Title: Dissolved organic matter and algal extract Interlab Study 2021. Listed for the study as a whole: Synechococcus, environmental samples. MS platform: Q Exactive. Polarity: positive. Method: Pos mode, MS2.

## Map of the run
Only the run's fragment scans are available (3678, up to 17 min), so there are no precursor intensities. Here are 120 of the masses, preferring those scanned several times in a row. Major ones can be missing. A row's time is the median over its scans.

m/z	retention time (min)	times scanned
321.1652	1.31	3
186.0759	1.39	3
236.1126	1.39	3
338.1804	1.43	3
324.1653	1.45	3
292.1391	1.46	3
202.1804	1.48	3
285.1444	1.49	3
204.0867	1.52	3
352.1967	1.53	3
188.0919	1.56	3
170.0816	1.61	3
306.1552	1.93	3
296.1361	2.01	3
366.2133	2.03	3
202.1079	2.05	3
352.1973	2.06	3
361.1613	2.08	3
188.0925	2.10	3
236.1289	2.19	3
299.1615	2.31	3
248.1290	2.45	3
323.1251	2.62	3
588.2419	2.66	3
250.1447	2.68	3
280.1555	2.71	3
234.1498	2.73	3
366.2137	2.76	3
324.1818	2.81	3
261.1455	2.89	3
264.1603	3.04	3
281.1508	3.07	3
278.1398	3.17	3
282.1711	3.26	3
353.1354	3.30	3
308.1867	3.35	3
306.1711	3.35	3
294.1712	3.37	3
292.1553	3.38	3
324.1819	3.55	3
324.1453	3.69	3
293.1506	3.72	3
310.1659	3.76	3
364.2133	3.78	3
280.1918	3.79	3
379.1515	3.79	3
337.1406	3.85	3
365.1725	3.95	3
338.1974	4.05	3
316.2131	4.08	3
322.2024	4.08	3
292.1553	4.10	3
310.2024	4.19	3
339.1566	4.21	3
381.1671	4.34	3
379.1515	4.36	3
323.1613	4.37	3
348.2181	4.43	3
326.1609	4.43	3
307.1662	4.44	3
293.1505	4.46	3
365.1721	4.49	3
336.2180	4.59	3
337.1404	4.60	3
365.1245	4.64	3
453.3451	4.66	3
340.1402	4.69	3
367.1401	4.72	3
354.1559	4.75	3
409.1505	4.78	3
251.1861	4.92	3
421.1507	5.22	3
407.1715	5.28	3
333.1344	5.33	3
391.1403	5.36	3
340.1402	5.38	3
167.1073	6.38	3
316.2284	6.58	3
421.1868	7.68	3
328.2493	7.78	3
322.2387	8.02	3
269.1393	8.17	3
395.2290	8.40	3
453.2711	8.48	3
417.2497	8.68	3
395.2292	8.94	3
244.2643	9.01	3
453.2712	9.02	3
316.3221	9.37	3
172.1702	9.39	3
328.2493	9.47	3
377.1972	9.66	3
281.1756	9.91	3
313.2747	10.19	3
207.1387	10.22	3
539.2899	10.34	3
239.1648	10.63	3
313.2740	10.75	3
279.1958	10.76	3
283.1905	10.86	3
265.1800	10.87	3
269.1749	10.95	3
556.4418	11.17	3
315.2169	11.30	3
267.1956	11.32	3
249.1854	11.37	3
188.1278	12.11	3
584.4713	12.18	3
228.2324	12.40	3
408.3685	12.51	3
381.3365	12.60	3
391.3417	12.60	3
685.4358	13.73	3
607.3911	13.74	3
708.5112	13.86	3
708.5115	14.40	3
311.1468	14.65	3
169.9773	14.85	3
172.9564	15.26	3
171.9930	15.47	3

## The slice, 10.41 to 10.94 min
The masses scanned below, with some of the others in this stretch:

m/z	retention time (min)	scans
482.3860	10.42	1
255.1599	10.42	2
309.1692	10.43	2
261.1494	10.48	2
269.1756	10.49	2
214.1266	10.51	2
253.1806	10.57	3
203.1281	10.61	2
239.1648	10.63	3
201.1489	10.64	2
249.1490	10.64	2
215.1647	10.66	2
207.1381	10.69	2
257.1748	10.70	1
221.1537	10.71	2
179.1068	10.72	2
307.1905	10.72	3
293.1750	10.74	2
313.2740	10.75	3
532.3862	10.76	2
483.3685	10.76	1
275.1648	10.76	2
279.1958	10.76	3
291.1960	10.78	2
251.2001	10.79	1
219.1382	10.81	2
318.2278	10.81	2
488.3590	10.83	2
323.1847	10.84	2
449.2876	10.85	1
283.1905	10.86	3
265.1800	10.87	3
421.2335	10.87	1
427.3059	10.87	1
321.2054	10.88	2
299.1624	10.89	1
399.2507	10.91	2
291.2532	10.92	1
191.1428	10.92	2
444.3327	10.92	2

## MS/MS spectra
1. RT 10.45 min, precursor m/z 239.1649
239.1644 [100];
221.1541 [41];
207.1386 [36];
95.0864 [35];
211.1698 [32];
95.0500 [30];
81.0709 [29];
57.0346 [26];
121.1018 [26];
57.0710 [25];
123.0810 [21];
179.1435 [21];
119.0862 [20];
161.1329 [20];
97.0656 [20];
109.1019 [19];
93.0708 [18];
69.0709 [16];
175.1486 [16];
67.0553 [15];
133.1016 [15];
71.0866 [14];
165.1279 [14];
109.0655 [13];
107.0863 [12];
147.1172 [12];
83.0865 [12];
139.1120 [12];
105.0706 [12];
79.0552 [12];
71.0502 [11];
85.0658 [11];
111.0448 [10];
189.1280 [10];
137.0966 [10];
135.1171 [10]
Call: Composition C14H23O3+; not identified further. Estimated probability 1.00.
Annotated peaks: 57.0346 C3H5O+ (loss of C11H18O2); 57.0710 C4H9+ (loss of C10H14O3); 67.0553 C5H7+ (loss of C9H16O3); 69.0709 C5H9+ (loss of C9H14O3); 71.0502 C4H7O+ (loss of C10H16O2); 71.0866 C5H11+ (loss of C9H12O3); 79.0552 C6H7+ (loss of C8H16O3); 81.0709 C6H9+ (loss of C8H14O3); 83.0865 C6H11+ (loss of C8H12O3); 85.0658 C5H9O+ (loss of C9H14O2); 93.0708 C7H9+ (loss of C7H14O3); 95.0500 C6H7O+ (loss of C8H16O2); 95.0864 C7H11+ (loss of C7H12O3); 97.0656 C6H9O+ (loss of C8H14O2); 105.0706 C8H9+ (loss of C6H14O3); 107.0863 C8H11+ (loss of C6H12O3); 109.0655 C7H9O+ (loss of C7H14O2); 109.1019 C8H13+ (loss of C6H10O3); 111.0448 C6H7O2+ (loss of C8H16O); 119.0862 C9H11+ (loss of C5H12O3); 135.1171 C10H15+ (loss of C4H8O3); 137.0966 C9H13O+ (loss of C5H10O2); 139.1120 C9H15O+ (loss of C5H8O2); 147.1172 C11H15+ (loss of C3H8O3); 161.1329 C12H17+ (loss of C2H6O3); 165.1279 C11H17O+ (loss of C3H6O2); 175.1486 C13H19+ (loss of CH2O2 + H2O); 179.1435 C12H19O+ (loss of C2H4O2); 189.1280 C13H17O+; 207.1386 C13H19O2+ (loss of CH4O); 211.1698 C13H23O2+ (loss of CO); 221.1541 C14H21O2+ (loss of H2O); 239.1644 C14H23O3+ (precursor)

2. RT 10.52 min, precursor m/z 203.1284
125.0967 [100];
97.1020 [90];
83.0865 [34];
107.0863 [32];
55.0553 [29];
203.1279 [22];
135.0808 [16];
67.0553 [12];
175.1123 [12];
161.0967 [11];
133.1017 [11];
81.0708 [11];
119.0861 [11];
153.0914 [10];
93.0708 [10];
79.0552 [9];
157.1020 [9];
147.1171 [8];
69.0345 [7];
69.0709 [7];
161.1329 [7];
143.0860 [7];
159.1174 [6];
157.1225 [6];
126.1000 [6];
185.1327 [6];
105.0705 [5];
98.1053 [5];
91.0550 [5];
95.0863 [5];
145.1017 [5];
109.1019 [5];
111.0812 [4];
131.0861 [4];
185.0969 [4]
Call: Composition C10H19O4+; not identified further. Estimated probability 1.00.
Annotated peaks: 55.0553 C4H7+ (loss of C6H12O4); 67.0553 C5H7+ (loss of C5H12O4); 69.0345 C4H5O+ (loss of C6H14O3); 69.0709 C5H9+ (loss of C5H10O4); 79.0552 C6H7+; 81.0708 C6H9+ (loss of C4H10O4); 83.0865 C6H11+ (loss of C4H8O4); 91.0550 C7H7+; 93.0708 C7H9+; 95.0863 C7H11+ (loss of C3H8O4); 97.1020 C7H13+ (loss of C3H6O4); 105.0705 C8H9+; 107.0863 C8H11+; 109.1019 C8H13+ (loss of C2H6O4); 111.0812 C7H11O+ (loss of C3H8O3); 119.0861 C9H11+; 125.0967 C8H13O+ (loss of C2H6O3); 131.0861 C10H11+; 135.0808 C9H11O+; 153.0914 C9H13O2+; 157.1225 C9H17O2+ (loss of CH2O2); 203.1279 C10H19O4+ (precursor)

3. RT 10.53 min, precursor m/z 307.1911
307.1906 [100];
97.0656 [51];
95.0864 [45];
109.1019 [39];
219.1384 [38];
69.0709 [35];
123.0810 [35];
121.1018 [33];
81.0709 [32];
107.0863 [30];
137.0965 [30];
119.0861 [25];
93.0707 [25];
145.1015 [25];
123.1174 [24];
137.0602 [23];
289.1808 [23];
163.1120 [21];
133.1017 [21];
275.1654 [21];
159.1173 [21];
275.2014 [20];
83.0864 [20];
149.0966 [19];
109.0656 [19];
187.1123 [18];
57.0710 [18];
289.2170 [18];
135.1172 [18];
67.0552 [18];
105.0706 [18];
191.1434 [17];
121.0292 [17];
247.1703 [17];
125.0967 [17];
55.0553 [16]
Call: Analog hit: FA 18:3;O2 | [M+H-H2O]+ | delta +13.9793 | +O -H2. That gives C18H27O4+. Treat the relationship as a lead only.
Annotated peaks: 55.0553 C4H7+; 67.0552 C5H7+; 69.0709 C5H9+; 81.0709 C6H9+; 83.0864 C6H11+; 93.0707 C7H9+; 95.0864 C7H11+; 97.0656 C6H9O+; 105.0706 C8H9+; 107.0863 C8H11+; 109.0656 C7H9O+ (loss of C11H18O3); 109.1019 C8H13+ (loss of C10H14O4); 119.0861 C9H11+ (loss of C9H16O4); 121.0292 C7H5O2+ (loss of C11H22O2); 123.1174 C9H15+ (loss of C9H12O4); 125.0967 C8H13O+ (loss of C10H14O3); 135.1172 C10H15+ (loss of C8H12O4); 137.0602 C8H9O2+ (loss of C10H18O2); 137.0965 C9H13O+ (loss of C9H14O3); 145.1015 C11H13+ (loss of C7H14O4); 149.0966 C10H13O+ (loss of C8H14O3); 159.1173 C12H15+ (loss of C6H12O4); 163.1120 C11H15O+ (loss of C7H12O3); 289.1808 C18H25O3+ (loss of H2O); 307.1906 C18H27O4+ (precursor)

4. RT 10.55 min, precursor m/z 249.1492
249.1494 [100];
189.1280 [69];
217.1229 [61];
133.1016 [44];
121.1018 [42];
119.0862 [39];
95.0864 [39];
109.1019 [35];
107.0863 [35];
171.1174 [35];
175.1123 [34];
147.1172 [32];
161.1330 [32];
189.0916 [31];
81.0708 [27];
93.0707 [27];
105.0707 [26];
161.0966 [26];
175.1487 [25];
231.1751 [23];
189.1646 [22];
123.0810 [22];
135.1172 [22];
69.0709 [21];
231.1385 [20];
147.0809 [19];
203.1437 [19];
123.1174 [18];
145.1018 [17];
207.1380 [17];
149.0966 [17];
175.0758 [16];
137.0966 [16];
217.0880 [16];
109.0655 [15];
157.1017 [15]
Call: Composition C15H21O3+; not identified further. Estimated probability 1.00.
Annotated peaks: 69.0709 C5H9+ (loss of C10H12O3); 81.0708 C6H9+ (loss of C9H12O3); 93.0707 C7H9+ (loss of C8H12O3); 95.0864 C7H11+ (loss of C8H10O3); 105.0707 C8H9+ (loss of C7H12O3); 107.0863 C8H11+ (loss of C7H10O3); 109.0655 C7H9O+ (loss of C8H12O2); 109.1019 C8H13+ (loss of C7H8O3); 119.0862 C9H11+ (loss of C6H10O3); 123.1174 C9H15+ (loss of C6H6O3); 135.1172 C10H15+ (loss of C5H6O3); 137.0966 C9H13O+ (loss of C6H8O2); 145.1018 C11H13+ (loss of C4H8O3); 147.0809 C10H11O+ (loss of C5H10O2); 147.1172 C11H15+ (loss of C4H6O3); 149.0966 C10H13O+ (loss of C5H8O2); 157.1017 C12H13+ (loss of C3H8O3); 161.0966 C11H13O+ (loss of C4H8O2); 161.1330 C12H17+ (loss of C3H4O3); 171.1174 C13H15+ (loss of C2H6O3); 175.0758 C11H11O2+ (loss of C4H10O); 175.1123 C12H15O+ (loss of C3H6O2); 175.1487 C13H19+ (loss of C2H2O3); 189.0916 C12H13O2+ (loss of C3H8O); 189.1280 C13H17O+ (loss of C2H4O2); 203.1437 C14H19O+ (loss of CH2O2); 207.1380 C13H19O2+ (loss of C2H2O); 217.1229 C14H17O2+ (loss of CH4O); 231.1385 C15H19O2+ (loss of H2O); 249.1494 C15H21O3+ (precursor)

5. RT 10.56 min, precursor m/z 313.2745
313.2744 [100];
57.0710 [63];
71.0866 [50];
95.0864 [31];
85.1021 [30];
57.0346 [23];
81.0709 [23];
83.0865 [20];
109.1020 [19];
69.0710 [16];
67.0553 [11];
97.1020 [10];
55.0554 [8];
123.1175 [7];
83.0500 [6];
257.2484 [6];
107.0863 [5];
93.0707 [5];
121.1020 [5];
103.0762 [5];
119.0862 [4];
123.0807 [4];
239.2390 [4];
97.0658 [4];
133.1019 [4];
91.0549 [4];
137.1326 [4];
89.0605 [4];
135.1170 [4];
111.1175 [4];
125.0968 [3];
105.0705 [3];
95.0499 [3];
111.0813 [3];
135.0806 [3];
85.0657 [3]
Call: Composition C19H37O3+; not identified further. Estimated probability 1.00. Class: Glycerolipids.
Annotated peaks: 55.0554 C4H7+; 57.0346 C3H5O+; 57.0710 C4H9+; 67.0553 C5H7+; 69.0710 C5H9+; 71.0866 C5H11+; 81.0709 C6H9+; 83.0500 C5H7O+; 83.0865 C6H11+; 85.0657 C5H9O+; 85.1021 C6H13+; 91.0549 C7H7+; 93.0707 C7H9+; 95.0499 C6H7O+; 95.0864 C7H11+; 97.0658 C6H9O+; 97.1020 C7H13+; 103.0762 C5H11O2+; 105.0705 C8H9+; 107.0863 C8H11+; 109.1020 C8H13+; 111.0813 C7H11O+; 111.1175 C8H15+; 119.0862 C9H11+; 123.1175 C9H15+ (loss of C10H22O3); 125.0968 C8H13O+ (loss of C11H24O2); 135.0806 C9H11O+; 135.1170 C10H15+; 137.1326 C10H17+ (loss of C9H20O3); 239.2390 C16H31O+ (loss of C3H6O2); 257.2484 C16H33O2+ (loss of C3H4O); 313.2744 C19H37O3+ (precursor)

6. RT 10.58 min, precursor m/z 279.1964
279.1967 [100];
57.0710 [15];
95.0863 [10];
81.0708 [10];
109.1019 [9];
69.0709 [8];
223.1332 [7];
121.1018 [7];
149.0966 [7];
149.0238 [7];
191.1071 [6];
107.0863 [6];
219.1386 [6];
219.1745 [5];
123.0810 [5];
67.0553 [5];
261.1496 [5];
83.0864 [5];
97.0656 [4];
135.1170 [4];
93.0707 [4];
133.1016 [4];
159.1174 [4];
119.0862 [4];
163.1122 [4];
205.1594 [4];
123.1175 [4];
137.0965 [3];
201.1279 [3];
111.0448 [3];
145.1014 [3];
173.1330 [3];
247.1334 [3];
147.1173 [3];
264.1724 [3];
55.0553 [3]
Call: Composition C17H27O3+; not identified further. Estimated probability 1.00.
Annotated peaks: 55.0553 C4H7+; 57.0710 C4H9+; 67.0553 C5H7+; 69.0709 C5H9+; 81.0708 C6H9+ (loss of C11H18O3); 83.0864 C6H11+ (loss of C11H16O3); 93.0707 C7H9+ (loss of C10H18O3); 95.0863 C7H11+ (loss of C10H16O3); 97.0656 C6H9O+ (loss of C11H18O2); 107.0863 C8H11+ (loss of C9H16O3); 109.1019 C8H13+ (loss of C9H14O3); 111.0448 C6H7O2+ (loss of C11H20O); 119.0862 C9H11+ (loss of C8H16O3); 123.1175 C9H15+ (loss of C8H12O3); 135.1170 C10H15+ (loss of C7H12O3); 137.0965 C9H13O+ (loss of C8H14O2); 145.1014 C11H13+ (loss of C6H14O3); 147.1173 C11H15+ (loss of C6H12O3); 149.0966 C10H13O+ (loss of C7H14O2); 159.1174 C12H15+ (loss of C5H12O3); 163.1122 C11H15O+ (loss of C6H12O2); 173.1330 C13H17+ (loss of C4H10O3); 191.1071 C12H15O2+ (loss of C5H12O); 201.1279 C14H17O+; 205.1594 C14H21O+ (loss of C3H6O2); 219.1386 C14H19O2+ (loss of C3H8O); 219.1745 C15H23O+ (loss of C2H4O2); 223.1332 C13H19O3+ (loss of C4H8); 264.1724 C16H24O3+•; 279.1967 C17H27O3+ (precursor)

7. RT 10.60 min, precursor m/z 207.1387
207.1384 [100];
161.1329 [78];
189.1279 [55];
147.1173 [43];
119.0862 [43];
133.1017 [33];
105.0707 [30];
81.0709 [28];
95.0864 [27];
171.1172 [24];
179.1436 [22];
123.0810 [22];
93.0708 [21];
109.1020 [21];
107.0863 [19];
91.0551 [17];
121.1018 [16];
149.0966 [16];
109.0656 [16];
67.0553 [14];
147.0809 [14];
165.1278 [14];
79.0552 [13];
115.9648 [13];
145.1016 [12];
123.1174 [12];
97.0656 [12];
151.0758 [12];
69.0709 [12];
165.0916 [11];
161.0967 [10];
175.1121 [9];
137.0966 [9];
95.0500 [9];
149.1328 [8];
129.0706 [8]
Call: Composition C13H19O2+; not identified further. Estimated probability 1.00.
Annotated peaks: 67.0553 C5H7+ (loss of C8H12O2); 69.0709 C5H9+ (loss of C8H10O2); 79.0552 C6H7+ (loss of C7H12O2); 81.0709 C6H9+ (loss of C7H10O2); 91.0551 C7H7+ (loss of C6H12O2); 93.0708 C7H9+ (loss of C6H10O2); 95.0500 C6H7O+ (loss of C7H12O); 95.0864 C7H11+ (loss of C6H8O2); 97.0656 C6H9O+ (loss of C7H10O); 105.0707 C8H9+ (loss of C5H10O2); 107.0863 C8H11+ (loss of C5H8O2); 109.0656 C7H9O+ (loss of C6H10O); 109.1020 C8H13+ (loss of C5H6O2); 119.0862 C9H11+ (loss of C4H8O2); 123.1174 C9H15+ (loss of C4H4O2); 129.0706 C10H9+; 137.0966 C9H13O+ (loss of C4H6O); 145.1016 C11H13+ (loss of C2H6O2); 147.0809 C10H11O+ (loss of C3H8O); 147.1173 C11H15+ (loss of C2H4O2); 149.0966 C10H13O+ (loss of C3H6O); 149.1328 C11H17+ (loss of C2H2O2); 151.0758 C9H11O2+ (loss of C4H8); 161.0967 C11H13O+ (loss of C2H6O); 161.1329 C12H17+ (loss of CH2O2); 165.0916 C10H13O2+ (loss of C3H6); 165.1278 C11H17O+ (loss of C2H2O); 171.1172 C13H15+ (loss of 2 H2O); 175.1121 C12H15O+ (loss of CH4O); 179.1436 C12H19O+ (loss of CO); 189.1279 C13H17O+ (loss of H2O); 207.1384 C13H19O2+ (precursor)

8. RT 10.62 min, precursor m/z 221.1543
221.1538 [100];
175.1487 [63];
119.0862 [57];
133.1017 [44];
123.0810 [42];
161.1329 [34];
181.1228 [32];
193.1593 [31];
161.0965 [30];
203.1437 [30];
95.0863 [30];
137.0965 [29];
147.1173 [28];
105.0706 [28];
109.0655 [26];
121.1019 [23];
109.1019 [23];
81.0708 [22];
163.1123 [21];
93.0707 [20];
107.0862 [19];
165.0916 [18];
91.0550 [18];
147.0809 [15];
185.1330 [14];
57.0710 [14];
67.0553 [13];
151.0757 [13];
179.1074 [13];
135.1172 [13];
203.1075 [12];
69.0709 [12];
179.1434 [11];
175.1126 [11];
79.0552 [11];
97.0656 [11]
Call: Composition C14H21O2+; not identified further. Estimated probability 1.00.
Annotated peaks: 57.0710 C4H9+ (loss of C10H12O2); 67.0553 C5H7+ (loss of C9H14O2); 69.0709 C5H9+ (loss of C9H12O2); 79.0552 C6H7+ (loss of C8H14O2); 81.0708 C6H9+ (loss of C8H12O2); 91.0550 C7H7+ (loss of C7H14O2); 93.0707 C7H9+ (loss of C7H12O2); 95.0863 C7H11+ (loss of C7H10O2); 97.0656 C6H9O+ (loss of C8H12O); 105.0706 C8H9+ (loss of C6H12O2); 107.0862 C8H11+ (loss of C6H10O2); 109.0655 C7H9O+ (loss of C7H12O); 109.1019 C8H13+ (loss of C6H8O2); 119.0862 C9H11+ (loss of C5H10O2); 135.1172 C10H15+ (loss of C4H6O2); 137.0965 C9H13O+ (loss of C5H8O); 147.0809 C10H11O+ (loss of C4H10O); 147.1173 C11H15+ (loss of C3H6O2); 151.0757 C9H11O2+ (loss of C5H10); 161.0965 C11H13O+ (loss of C3H8O); 161.1329 C12H17+ (loss of C2H4O2); 163.1123 C11H15O+ (loss of C3H6O); 165.0916 C10H13O2+ (loss of C4H8); 175.1126 C12H15O+ (loss of C2H6O); 175.1487 C13H19+ (loss of CH2O2); 179.1074 C11H15O2+ (loss of C3H6); 179.1434 C12H19O+ (loss of C2H2O); 181.1228 C11H17O2+ (loss of C3H4); 185.1330 C14H17+ (loss of 2 H2O); 193.1593 C13H21O+ (loss of CO); 203.1437 C14H19O+ (loss of H2O); 221.1538 C14H21O2+ (precursor)

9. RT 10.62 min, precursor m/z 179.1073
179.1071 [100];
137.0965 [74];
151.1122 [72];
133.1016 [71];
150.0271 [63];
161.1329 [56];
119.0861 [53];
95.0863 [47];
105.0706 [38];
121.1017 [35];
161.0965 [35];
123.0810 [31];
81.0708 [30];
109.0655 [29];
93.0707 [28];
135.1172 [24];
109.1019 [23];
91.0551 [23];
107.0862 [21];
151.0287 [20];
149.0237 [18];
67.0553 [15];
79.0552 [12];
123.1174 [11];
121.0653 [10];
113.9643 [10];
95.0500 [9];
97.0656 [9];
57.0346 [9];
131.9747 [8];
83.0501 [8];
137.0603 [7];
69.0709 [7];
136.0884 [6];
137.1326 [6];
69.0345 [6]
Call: Composition C11H15O2+; not identified further. Estimated probability 1.00.
Annotated peaks: 57.0346 C3H5O+ (loss of C8H10O); 67.0553 C5H7+ (loss of C6H8O2); 69.0345 C4H5O+ (loss of C7H10O); 69.0709 C5H9+ (loss of C6H6O2); 79.0552 C6H7+ (loss of C5H8O2); 81.0708 C6H9+ (loss of C5H6O2); 83.0501 C5H7O+ (loss of C6H8O); 91.0551 C7H7+ (loss of C4H8O2); 93.0707 C7H9+ (loss of C4H6O2); 95.0500 C6H7O+ (loss of C5H8O); 95.0863 C7H11+ (loss of C4H4O2); 97.0656 C6H9O+ (loss of C5H6O); 105.0706 C8H9+ (loss of C3H6O2); 107.0862 C8H11+ (loss of C3H4O2); 109.0655 C7H9O+ (loss of C4H6O); 109.1019 C8H13+ (loss of C3H2O2); 119.0861 C9H11+ (loss of C2H4O2); 121.0653 C8H9O+ (loss of C3H6O); 123.1174 C9H15+ (loss of C2O2); 135.1172 C10H15+ (loss of CO2); 137.0603 C8H9O2+ (loss of C3H6); 137.0965 C9H13O+ (loss of C2H2O); 151.1122 C10H15O+ (loss of CO); 161.0965 C11H13O+ (loss of H2O); 179.1071 C11H15O2+ (precursor)

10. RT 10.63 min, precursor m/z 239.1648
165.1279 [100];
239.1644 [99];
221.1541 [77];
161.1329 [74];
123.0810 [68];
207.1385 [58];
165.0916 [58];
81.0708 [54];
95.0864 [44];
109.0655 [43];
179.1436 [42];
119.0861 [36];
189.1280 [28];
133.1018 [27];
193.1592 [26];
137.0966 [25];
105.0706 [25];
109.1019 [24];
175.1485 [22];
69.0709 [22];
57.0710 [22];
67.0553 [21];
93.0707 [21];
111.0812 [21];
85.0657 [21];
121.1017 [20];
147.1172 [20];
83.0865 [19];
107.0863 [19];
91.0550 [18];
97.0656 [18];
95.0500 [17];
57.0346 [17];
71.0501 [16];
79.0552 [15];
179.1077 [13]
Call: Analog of Methyl jasmonate (CCC=CCC1C(=O)CCC1CC(=O)OC); mass difference +14.0157, +CH2. That gives C14H22O3 ([M+H]+). Probably one more CH2 (methylated form or homolog); the site is not known. Treat the relationship as a lead only.
Annotated peaks: 57.0346 C3H5O+ (loss of C11H18O2); 57.0710 C4H9+ (loss of C10H14O3); 67.0553 C5H7+ (loss of C9H16O3); 69.0709 C5H9+ (loss of C9H14O3); 71.0501 C4H7O+ (loss of C10H16O2); 79.0552 C6H7+ (loss of C8H16O3); 81.0708 C6H9+ (loss of C8H14O3); 83.0865 C6H11+ (loss of C8H12O3); 85.0657 C5H9O+ (loss of C9H14O2); 91.0550 C7H7+ (loss of C7H16O3); 93.0707 C7H9+ (loss of C7H14O3); 95.0500 C6H7O+ (loss of C8H16O2); 95.0864 C7H11+ (loss of C7H12O3); 97.0656 C6H9O+ (loss of C8H14O2); 105.0706 C8H9+ (loss of C6H14O3); 107.0863 C8H11+ (loss of C6H12O3); 109.0655 C7H9O+ (loss of C7H14O2); 109.1019 C8H13+ (loss of C6H10O3); 111.0812 C7H11O+ (loss of C7H12O2); 119.0861 C9H11+ (loss of C5H12O3); 137.0966 C9H13O+ (loss of C5H10O2); 147.1172 C11H15+ (loss of C3H8O3); 161.1329 C12H17+ (loss of C2H6O3); 165.0916 C10H13O2+ (loss of C4H10O); 165.1279 C11H17O+ (loss of C3H6O2); 175.1485 C13H19+ (loss of CH2O2 + H2O); 179.1077 C11H15O2+ (loss of C3H8O); 179.1436 C12H19O+ (loss of C2H4O2); 189.1280 C13H17O+; 207.1385 C13H19O2+ (loss of CH4O); 221.1541 C14H21O2+ (loss of H2O); 239.1644 C14H23O3+ (precursor)

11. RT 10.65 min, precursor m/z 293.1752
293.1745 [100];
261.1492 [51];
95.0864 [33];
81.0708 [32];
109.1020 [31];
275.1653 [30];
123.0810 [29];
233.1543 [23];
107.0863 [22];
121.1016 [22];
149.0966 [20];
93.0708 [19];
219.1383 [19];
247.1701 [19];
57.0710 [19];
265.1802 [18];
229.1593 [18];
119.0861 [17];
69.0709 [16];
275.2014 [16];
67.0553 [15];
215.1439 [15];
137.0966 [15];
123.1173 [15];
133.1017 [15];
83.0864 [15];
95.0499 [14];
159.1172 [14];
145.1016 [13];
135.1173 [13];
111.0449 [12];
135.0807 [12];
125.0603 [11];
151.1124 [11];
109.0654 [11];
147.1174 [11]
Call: Composition C17H25O4+; not identified further. Estimated probability 0.99.
Annotated peaks: 57.0710 C4H9+; 67.0553 C5H7+; 69.0709 C5H9+; 81.0708 C6H9+; 83.0864 C6H11+; 93.0708 C7H9+; 95.0499 C6H7O+ (loss of C11H18O3); 95.0864 C7H11+ (loss of C10H14O4); 107.0863 C8H11+ (loss of C9H14O4); 109.0654 C7H9O+ (loss of C10H16O3); 109.1020 C8H13+ (loss of C9H12O4); 111.0449 C6H7O2+ (loss of C11H18O2); 119.0861 C9H11+ (loss of C8H14O4); 123.1173 C9H15+ (loss of C8H10O4); 125.0603 C7H9O2+ (loss of C10H16O2); 135.0807 C9H11O+ (loss of C8H14O3); 135.1173 C10H15+ (loss of C7H10O4); 137.0966 C9H13O+ (loss of C8H12O3); 145.1016 C11H13+ (loss of C6H12O4); 147.1174 C11H15+ (loss of C6H10O4); 149.0966 C10H13O+ (loss of C7H12O3); 151.1124 C10H15O+ (loss of C7H10O3); 159.1172 C12H15+ (loss of C5H10O4); 215.1439 C15H19O+ (loss of C2H6O3); 219.1383 C14H19O2+ (loss of C3H6O2); 229.1593 C16H21O+ (loss of CH2O2 + H2O); 233.1543 C15H21O2+ (loss of C2H4O2); 247.1701 C16H23O2+ (loss of CH2O2); 261.1492 C16H21O3+ (loss of CH4O); 265.1802 C16H25O3+ (loss of CO); 275.1653 C17H23O3+ (loss of H2O); 293.1745 C17H25O4+ (precursor)

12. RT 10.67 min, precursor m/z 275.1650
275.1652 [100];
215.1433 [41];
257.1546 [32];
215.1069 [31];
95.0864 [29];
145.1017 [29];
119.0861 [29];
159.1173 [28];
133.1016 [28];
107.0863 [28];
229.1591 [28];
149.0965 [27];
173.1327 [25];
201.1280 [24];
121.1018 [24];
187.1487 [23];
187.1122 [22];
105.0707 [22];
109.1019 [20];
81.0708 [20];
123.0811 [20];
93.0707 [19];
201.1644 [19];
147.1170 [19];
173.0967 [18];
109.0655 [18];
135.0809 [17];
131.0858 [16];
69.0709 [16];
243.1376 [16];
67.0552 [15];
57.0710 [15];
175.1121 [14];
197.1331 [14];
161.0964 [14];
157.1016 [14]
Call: Composition C17H23O3+; not identified further. Estimated probability 0.99.
Annotated peaks: 57.0710 C4H9+; 67.0552 C5H7+; 69.0709 C5H9+; 81.0708 C6H9+ (loss of C11H14O3); 93.0707 C7H9+ (loss of C10H14O3); 95.0864 C7H11+ (loss of C10H12O3); 105.0707 C8H9+ (loss of C9H14O3); 107.0863 C8H11+ (loss of C9H12O3); 109.0655 C7H9O+ (loss of C10H14O2); 109.1019 C8H13+ (loss of C9H10O3); 119.0861 C9H11+ (loss of C8H12O3); 131.0858 C10H11+ (loss of C7H12O3); 135.0809 C9H11O+ (loss of C8H12O2); 145.1017 C11H13+ (loss of C6H10O3); 147.1170 C11H15+ (loss of C6H8O3); 149.0965 C10H13O+ (loss of C7H10O2); 157.1016 C12H13+ (loss of C5H10O3); 159.1173 C12H15+ (loss of C5H8O3); 161.0964 C11H13O+ (loss of C6H10O2); 173.0967 C12H13O+ (loss of C5H10O2); 173.1327 C13H17+ (loss of C4H6O3); 175.1121 C12H15O+ (loss of C5H8O2); 187.1122 C13H15O+ (loss of C4H8O2); 187.1487 C14H19+ (loss of C3H4O3); 197.1331 C15H17+ (loss of C2H6O3); 201.1280 C14H17O+ (loss of C3H6O2); 201.1644 C15H21+ (loss of C2H2O3); 215.1069 C14H15O2+ (loss of C3H8O); 215.1433 C15H19O+ (loss of C2H4O2); 229.1591 C16H21O+ (loss of CH2O2); 243.1376 C16H19O2+ (loss of CH4O); 257.1546 C17H21O2+ (loss of H2O); 275.1652 C17H23O3+ (precursor)

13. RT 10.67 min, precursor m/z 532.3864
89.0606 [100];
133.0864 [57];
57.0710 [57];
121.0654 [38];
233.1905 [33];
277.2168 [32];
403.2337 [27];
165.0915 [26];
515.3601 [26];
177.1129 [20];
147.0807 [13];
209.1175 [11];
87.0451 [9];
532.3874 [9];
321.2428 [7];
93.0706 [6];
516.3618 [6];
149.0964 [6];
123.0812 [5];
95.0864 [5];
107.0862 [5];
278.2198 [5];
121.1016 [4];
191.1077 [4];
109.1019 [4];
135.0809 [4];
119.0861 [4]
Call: Ion C28H54NO8+, likely [M+NH4]+ of C28H50O8; structure open. Estimated probability 0.96.
Annotated peaks: 57.0710 C4H9+; 87.0451 C4H7O2+; 93.0706 C7H9+; 95.0864 C7H11+; 107.0862 C8H11+; 109.1019 C8H13+; 119.0861 C9H11+; 121.0654 C8H9O+; 135.0809 C9H11O+; 147.0807 C10H11O+; 149.0964 C10H13O+; 165.0915 C10H13O2+; 191.1077 C12H15O2+; 209.1175 C12H17O3+; 233.1905 C16H25O+; 277.2168 C18H29O2+; 403.2337 C20H35O8+ (loss of C8H19N); 515.3601 C28H51O8+ (loss of NH3); 532.3874 C28H54NO8+ (precursor)
Candidates for C28H50O8 [M+NH4]+, with the chance of each: CC(C)(C)CC(C)(C)c1ccc(OCCOCCOCCOCCOCCOCCOCCO)cc1: 0.58; not listed: 0.42

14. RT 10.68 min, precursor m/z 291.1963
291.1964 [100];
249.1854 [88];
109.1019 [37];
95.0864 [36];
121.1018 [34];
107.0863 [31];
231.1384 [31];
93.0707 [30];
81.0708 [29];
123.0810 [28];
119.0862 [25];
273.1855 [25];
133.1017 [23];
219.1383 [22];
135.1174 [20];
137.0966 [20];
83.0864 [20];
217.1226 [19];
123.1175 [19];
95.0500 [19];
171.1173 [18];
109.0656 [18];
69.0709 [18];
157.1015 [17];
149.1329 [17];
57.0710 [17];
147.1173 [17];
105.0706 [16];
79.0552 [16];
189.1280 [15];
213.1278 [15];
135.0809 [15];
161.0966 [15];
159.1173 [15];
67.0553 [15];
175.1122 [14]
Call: Composition C18H27O3+; not identified further. Estimated probability 1.00.
Annotated peaks: 57.0710 C4H9+; 67.0553 C5H7+; 69.0709 C5H9+; 79.0552 C6H7+; 81.0708 C6H9+; 83.0864 C6H11+; 93.0707 C7H9+ (loss of C11H18O3); 95.0500 C6H7O+ (loss of C12H20O2); 95.0864 C7H11+ (loss of C11H16O3); 105.0706 C8H9+ (loss of C10H18O3); 107.0863 C8H11+ (loss of C10H16O3); 109.0656 C7H9O+ (loss of C11H18O2); 109.1019 C8H13+ (loss of C10H14O3); 119.0862 C9H11+ (loss of C9H16O3); 123.1175 C9H15+ (loss of C9H12O3); 135.0809 C9H11O+ (loss of C9H16O2); 135.1174 C10H15+ (loss of C8H12O3); 137.0966 C9H13O+ (loss of C9H14O2); 147.1173 C11H15+ (loss of C7H12O3); 149.1329 C11H17+ (loss of C7H10O3); 157.1015 C12H13+ (loss of C6H14O3); 159.1173 C12H15+ (loss of C6H12O3); 161.0966 C11H13O+ (loss of C7H14O2); 171.1173 C13H15+ (loss of C5H12O3); 175.1122 C12H15O+ (loss of C6H12O2); 189.1280 C13H17O+ (loss of C5H10O2); 213.1278 C15H17O+; 217.1226 C14H17O2+ (loss of C4H10O); 219.1383 C14H19O2+ (loss of C4H8O); 231.1384 C15H19O2+ (loss of C3H8O); 249.1854 C16H25O2+ (loss of C2H2O); 273.1855 C18H25O2+ (loss of H2O); 291.1964 C18H27O3+ (precursor)

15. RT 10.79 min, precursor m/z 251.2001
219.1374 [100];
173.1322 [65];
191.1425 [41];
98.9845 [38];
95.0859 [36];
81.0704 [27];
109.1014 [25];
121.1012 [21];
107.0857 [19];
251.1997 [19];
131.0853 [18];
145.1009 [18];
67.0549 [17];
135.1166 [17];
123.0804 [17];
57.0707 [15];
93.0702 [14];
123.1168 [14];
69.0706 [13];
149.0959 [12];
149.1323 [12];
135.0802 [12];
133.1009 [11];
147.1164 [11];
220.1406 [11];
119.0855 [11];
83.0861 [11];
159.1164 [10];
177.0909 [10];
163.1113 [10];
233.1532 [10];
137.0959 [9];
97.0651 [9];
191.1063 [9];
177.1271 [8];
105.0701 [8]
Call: Composition C16H27O2+; not identified further. Estimated probability 0.99.
Annotated peaks: 57.0707 C4H9+ (loss of C12H18O2); 67.0549 C5H7+ (loss of C11H20O2); 69.0706 C5H9+ (loss of C11H18O2); 81.0704 C6H9+ (loss of C10H18O2); 83.0861 C6H11+ (loss of C10H16O2); 93.0702 C7H9+ (loss of C9H18O2); 95.0859 C7H11+ (loss of C9H16O2); 97.0651 C6H9O+ (loss of C10H18O); 105.0701 C8H9+ (loss of C8H18O2); 107.0857 C8H11+ (loss of C8H16O2); 109.1014 C8H13+ (loss of C8H14O2); 119.0855 C9H11+ (loss of C7H16O2); 123.1168 C9H15+ (loss of C7H12O2); 131.0853 C10H11+; 135.0802 C9H11O+ (loss of C7H16O); 135.1166 C10H15+ (loss of C6H12O2); 137.0959 C9H13O+ (loss of C7H14O); 147.1164 C11H15+ (loss of C5H12O2); 149.0959 C10H13O+ (loss of C6H14O); 149.1323 C11H17+ (loss of C5H10O2); 173.1322 C13H17+; 177.1271 C12H17O+ (loss of C4H10O); 251.1997 C16H27O2+ (precursor)

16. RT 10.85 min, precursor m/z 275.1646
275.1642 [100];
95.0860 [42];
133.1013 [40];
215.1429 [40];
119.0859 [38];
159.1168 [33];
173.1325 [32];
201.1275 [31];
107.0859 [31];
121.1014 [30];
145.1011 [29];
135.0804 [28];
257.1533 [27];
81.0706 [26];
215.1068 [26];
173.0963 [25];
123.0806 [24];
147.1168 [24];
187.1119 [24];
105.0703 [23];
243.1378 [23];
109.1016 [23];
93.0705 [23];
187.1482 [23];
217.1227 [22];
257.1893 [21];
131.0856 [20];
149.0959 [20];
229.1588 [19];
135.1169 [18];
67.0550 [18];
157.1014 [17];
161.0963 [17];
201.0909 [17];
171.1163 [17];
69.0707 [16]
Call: Ion formula probably C15H24NaO3+. Estimated probability 0.78.
Annotated peaks: 67.0550 C5H7+; 69.0707 C5H9+; 81.0706 C6H9+ (loss of C9H15NaO3); 93.0705 C7H9+ (loss of C8H15NaO3); 95.0860 C7H11+ (loss of C8H13NaO3); 105.0703 C8H9+ (loss of C7H15NaO3); 107.0859 C8H11+ (loss of C7H13NaO3); 109.1016 C8H13+ (loss of C7H11NaO3); 119.0859 C9H11+ (loss of C6H13NaO3); 131.0856 C10H11+; 135.0804 C9H11O+ (loss of C6H13NaO2); 135.1169 C10H15+ (loss of C5H9NaO3); 145.1011 C11H13+; 147.1168 C11H15+ (loss of C4H9NaO3); 149.0959 C10H13O+ (loss of C5H11NaO2); 157.1014 C12H13+; 159.1168 C12H15+; 161.0963 C11H13O+; 173.0963 C12H13O+; 173.1325 C13H17+; 187.1119 C13H15O+; 187.1482 C14H19+; 201.0909 C11H14NaO2+ (loss of C4H10O); 201.1275 C14H17O+; 229.1588 C14H22NaO+ (loss of CH2O2); 243.1378 C14H20NaO2+ (loss of CH4O); 257.1533 C15H22NaO2+ (loss of H2O); 275.1642 C15H24NaO3+ (precursor)

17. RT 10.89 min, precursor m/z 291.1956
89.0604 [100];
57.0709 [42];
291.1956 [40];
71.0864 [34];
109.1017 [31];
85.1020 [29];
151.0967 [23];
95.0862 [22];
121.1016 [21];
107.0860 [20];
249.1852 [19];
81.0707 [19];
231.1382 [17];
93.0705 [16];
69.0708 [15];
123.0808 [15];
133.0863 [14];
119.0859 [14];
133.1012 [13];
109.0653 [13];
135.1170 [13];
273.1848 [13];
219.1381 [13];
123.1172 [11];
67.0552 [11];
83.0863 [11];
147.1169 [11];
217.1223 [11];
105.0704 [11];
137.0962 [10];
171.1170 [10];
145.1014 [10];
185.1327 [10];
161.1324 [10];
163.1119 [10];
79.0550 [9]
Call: Ion formula probably C16H28NaO3+. Estimated probability 0.82.
Annotated peaks: 57.0709 C4H9+; 67.0552 C5H7+; 69.0708 C5H9+; 71.0864 C5H11+; 79.0550 C6H7+; 81.0707 C6H9+; 83.0863 C6H11+; 85.1020 C6H13+; 93.0705 C7H9+ (loss of C9H19NaO3); 95.0862 C7H11+ (loss of C9H17NaO3); 105.0704 C8H9+; 107.0860 C8H11+ (loss of C8H17NaO3); 109.0653 C7H9O+ (loss of C9H19NaO2); 109.1017 C8H13+ (loss of C8H15NaO3); 119.0859 C9H11+; 123.1172 C9H15+ (loss of C7H13NaO3); 135.1170 C10H15+ (loss of C6H13NaO3); 137.0962 C9H13O+ (loss of C7H15NaO2); 145.1014 C11H13+; 147.1169 C11H15+; 161.1324 C12H17+; 163.1119 C11H15O+; 171.1170 C13H15+; 185.1327 C14H17+; 217.1223 C12H18NaO2+ (loss of C4H10O); 231.1382 C13H20NaO2+ (loss of C3H8O); 273.1848 C16H26NaO2+ (loss of H2O); 291.1956 C16H28NaO3+ (precursor)

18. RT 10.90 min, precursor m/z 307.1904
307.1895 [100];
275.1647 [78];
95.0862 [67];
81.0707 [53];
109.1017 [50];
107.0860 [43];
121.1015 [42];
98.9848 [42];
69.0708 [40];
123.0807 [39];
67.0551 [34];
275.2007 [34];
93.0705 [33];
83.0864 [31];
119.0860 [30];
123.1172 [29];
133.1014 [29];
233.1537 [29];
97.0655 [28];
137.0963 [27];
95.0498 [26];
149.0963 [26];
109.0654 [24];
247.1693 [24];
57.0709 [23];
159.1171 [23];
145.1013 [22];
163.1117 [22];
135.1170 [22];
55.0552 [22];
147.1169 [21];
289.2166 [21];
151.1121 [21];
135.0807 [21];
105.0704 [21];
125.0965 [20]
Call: Composition C18H27O4+; not identified further. Estimated probability 1.00.
Annotated peaks: 55.0552 C4H7+; 57.0709 C4H9+; 67.0551 C5H7+; 69.0708 C5H9+; 81.0707 C6H9+; 83.0864 C6H11+; 93.0705 C7H9+; 95.0498 C6H7O+; 95.0862 C7H11+; 97.0655 C6H9O+; 105.0704 C8H9+; 107.0860 C8H11+; 109.0654 C7H9O+ (loss of C11H18O3); 109.1017 C8H13+ (loss of C10H14O4); 119.0860 C9H11+ (loss of C9H16O4); 123.1172 C9H15+ (loss of C9H12O4); 125.0965 C8H13O+ (loss of C10H14O3); 135.0807 C9H11O+ (loss of C9H16O3); 135.1170 C10H15+ (loss of C8H12O4); 137.0963 C9H13O+ (loss of C9H14O3); 145.1013 C11H13+ (loss of C7H14O4); 147.1169 C11H15+ (loss of C7H12O4); 149.0963 C10H13O+ (loss of C8H14O3); 151.1121 C10H15O+ (loss of C8H12O3); 159.1171 C12H15+ (loss of C6H12O4); 163.1117 C11H15O+ (loss of C7H12O3); 233.1537 C15H21O2+ (loss of C3H6O2); 247.1693 C16H23O2+ (loss of C2H4O2); 275.1647 C17H23O3+ (loss of CH4O); 307.1895 C18H27O4+ (precursor)

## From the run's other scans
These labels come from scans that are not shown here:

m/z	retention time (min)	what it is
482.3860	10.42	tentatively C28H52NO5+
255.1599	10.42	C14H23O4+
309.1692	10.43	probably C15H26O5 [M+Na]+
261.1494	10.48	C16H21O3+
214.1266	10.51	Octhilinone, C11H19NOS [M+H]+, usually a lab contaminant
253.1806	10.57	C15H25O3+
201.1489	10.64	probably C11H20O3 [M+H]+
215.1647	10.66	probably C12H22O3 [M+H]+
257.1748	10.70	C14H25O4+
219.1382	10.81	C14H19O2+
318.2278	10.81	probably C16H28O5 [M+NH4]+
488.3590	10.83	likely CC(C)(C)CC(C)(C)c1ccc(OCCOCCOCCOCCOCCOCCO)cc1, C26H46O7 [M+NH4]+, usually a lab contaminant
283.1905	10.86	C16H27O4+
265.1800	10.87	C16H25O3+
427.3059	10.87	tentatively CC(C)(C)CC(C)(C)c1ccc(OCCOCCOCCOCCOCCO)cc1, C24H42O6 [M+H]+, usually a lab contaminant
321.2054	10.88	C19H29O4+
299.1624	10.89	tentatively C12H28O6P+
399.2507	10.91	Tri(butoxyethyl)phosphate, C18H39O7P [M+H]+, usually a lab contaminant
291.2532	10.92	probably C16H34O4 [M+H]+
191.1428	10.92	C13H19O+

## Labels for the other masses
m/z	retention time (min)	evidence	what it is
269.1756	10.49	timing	probably [M+H-H2O]+ of the molecule that gives 309.1692 (C15H26O5)
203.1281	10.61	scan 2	C10H19O4+
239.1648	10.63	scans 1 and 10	probably C14H22O3 [M+H]+
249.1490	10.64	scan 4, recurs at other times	C15H21O3+ (perhaps background, or a peak's tail)
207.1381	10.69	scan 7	C13H19O2+
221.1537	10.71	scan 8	C14H21O2+
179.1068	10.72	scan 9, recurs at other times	C11H15O2+ (perhaps background, or a peak's tail)
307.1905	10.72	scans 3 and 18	C18H27O4+
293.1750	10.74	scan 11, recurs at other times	C17H25O4+ (perhaps background, or a peak's tail)
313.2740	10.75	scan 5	C19H37O3+
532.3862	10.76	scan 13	probably C28H50O8 [M+NH4]+, in a PEG-type series, so probably a contaminant
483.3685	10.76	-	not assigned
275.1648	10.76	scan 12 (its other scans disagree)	C17H23O3+
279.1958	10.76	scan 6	C17H27O3+
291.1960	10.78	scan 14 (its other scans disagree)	C18H27O3+
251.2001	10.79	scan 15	C16H27O2+
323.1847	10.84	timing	probably [M+Na]+ of the molecule that gives 318.2278 (C16H28O5)
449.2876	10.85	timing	probably [M+Na]+ of the molecule that gives 427.3059 (tentatively CC(C)(C)CC(C)(C)c1ccc(OCCOCCOCCOCCOCCO)cc1), usually a lab contaminant
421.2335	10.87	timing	probably [M+Na]+ of the molecule that gives 399.2507 (Tri(butoxyethyl)phosphate), usually a lab contaminant
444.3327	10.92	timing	probably [M+NH4]+ of the molecule that gives 427.3059 (tentatively CC(C)(C)CC(C)(C)c1ccc(OCCOCCOCCOCCOCCO)cc1), usually a lab contaminant

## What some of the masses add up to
- At 10.43 min, 2 masses probably come from one molecule, C15H26O5: 309.1692 [M+Na]+ and 269.1756 [M+H-H2O]+.
- At 10.81 min, 2 masses probably come from one molecule, C16H28O5: 318.2278 [M+NH4]+ and 323.1847 [M+Na]+.
- At 10.87 min, 3 masses probably come from one molecule, tentatively CC(C)(C)CC(C)(C)c1ccc(OCCOCCOCCOCCOCCO)cc1 (C24H42O6), usually a lab contaminant: 427.3059 [M+H]+, 449.2876 [M+Na]+ and 444.3327 [M+NH4]+.
- At 10.91 min, 2 masses probably come from one molecule, Tri(butoxyethyl)phosphate (C18H39O7P), usually a lab contaminant: 399.2507 [M+H]+ and 421.2335 [M+Na]+.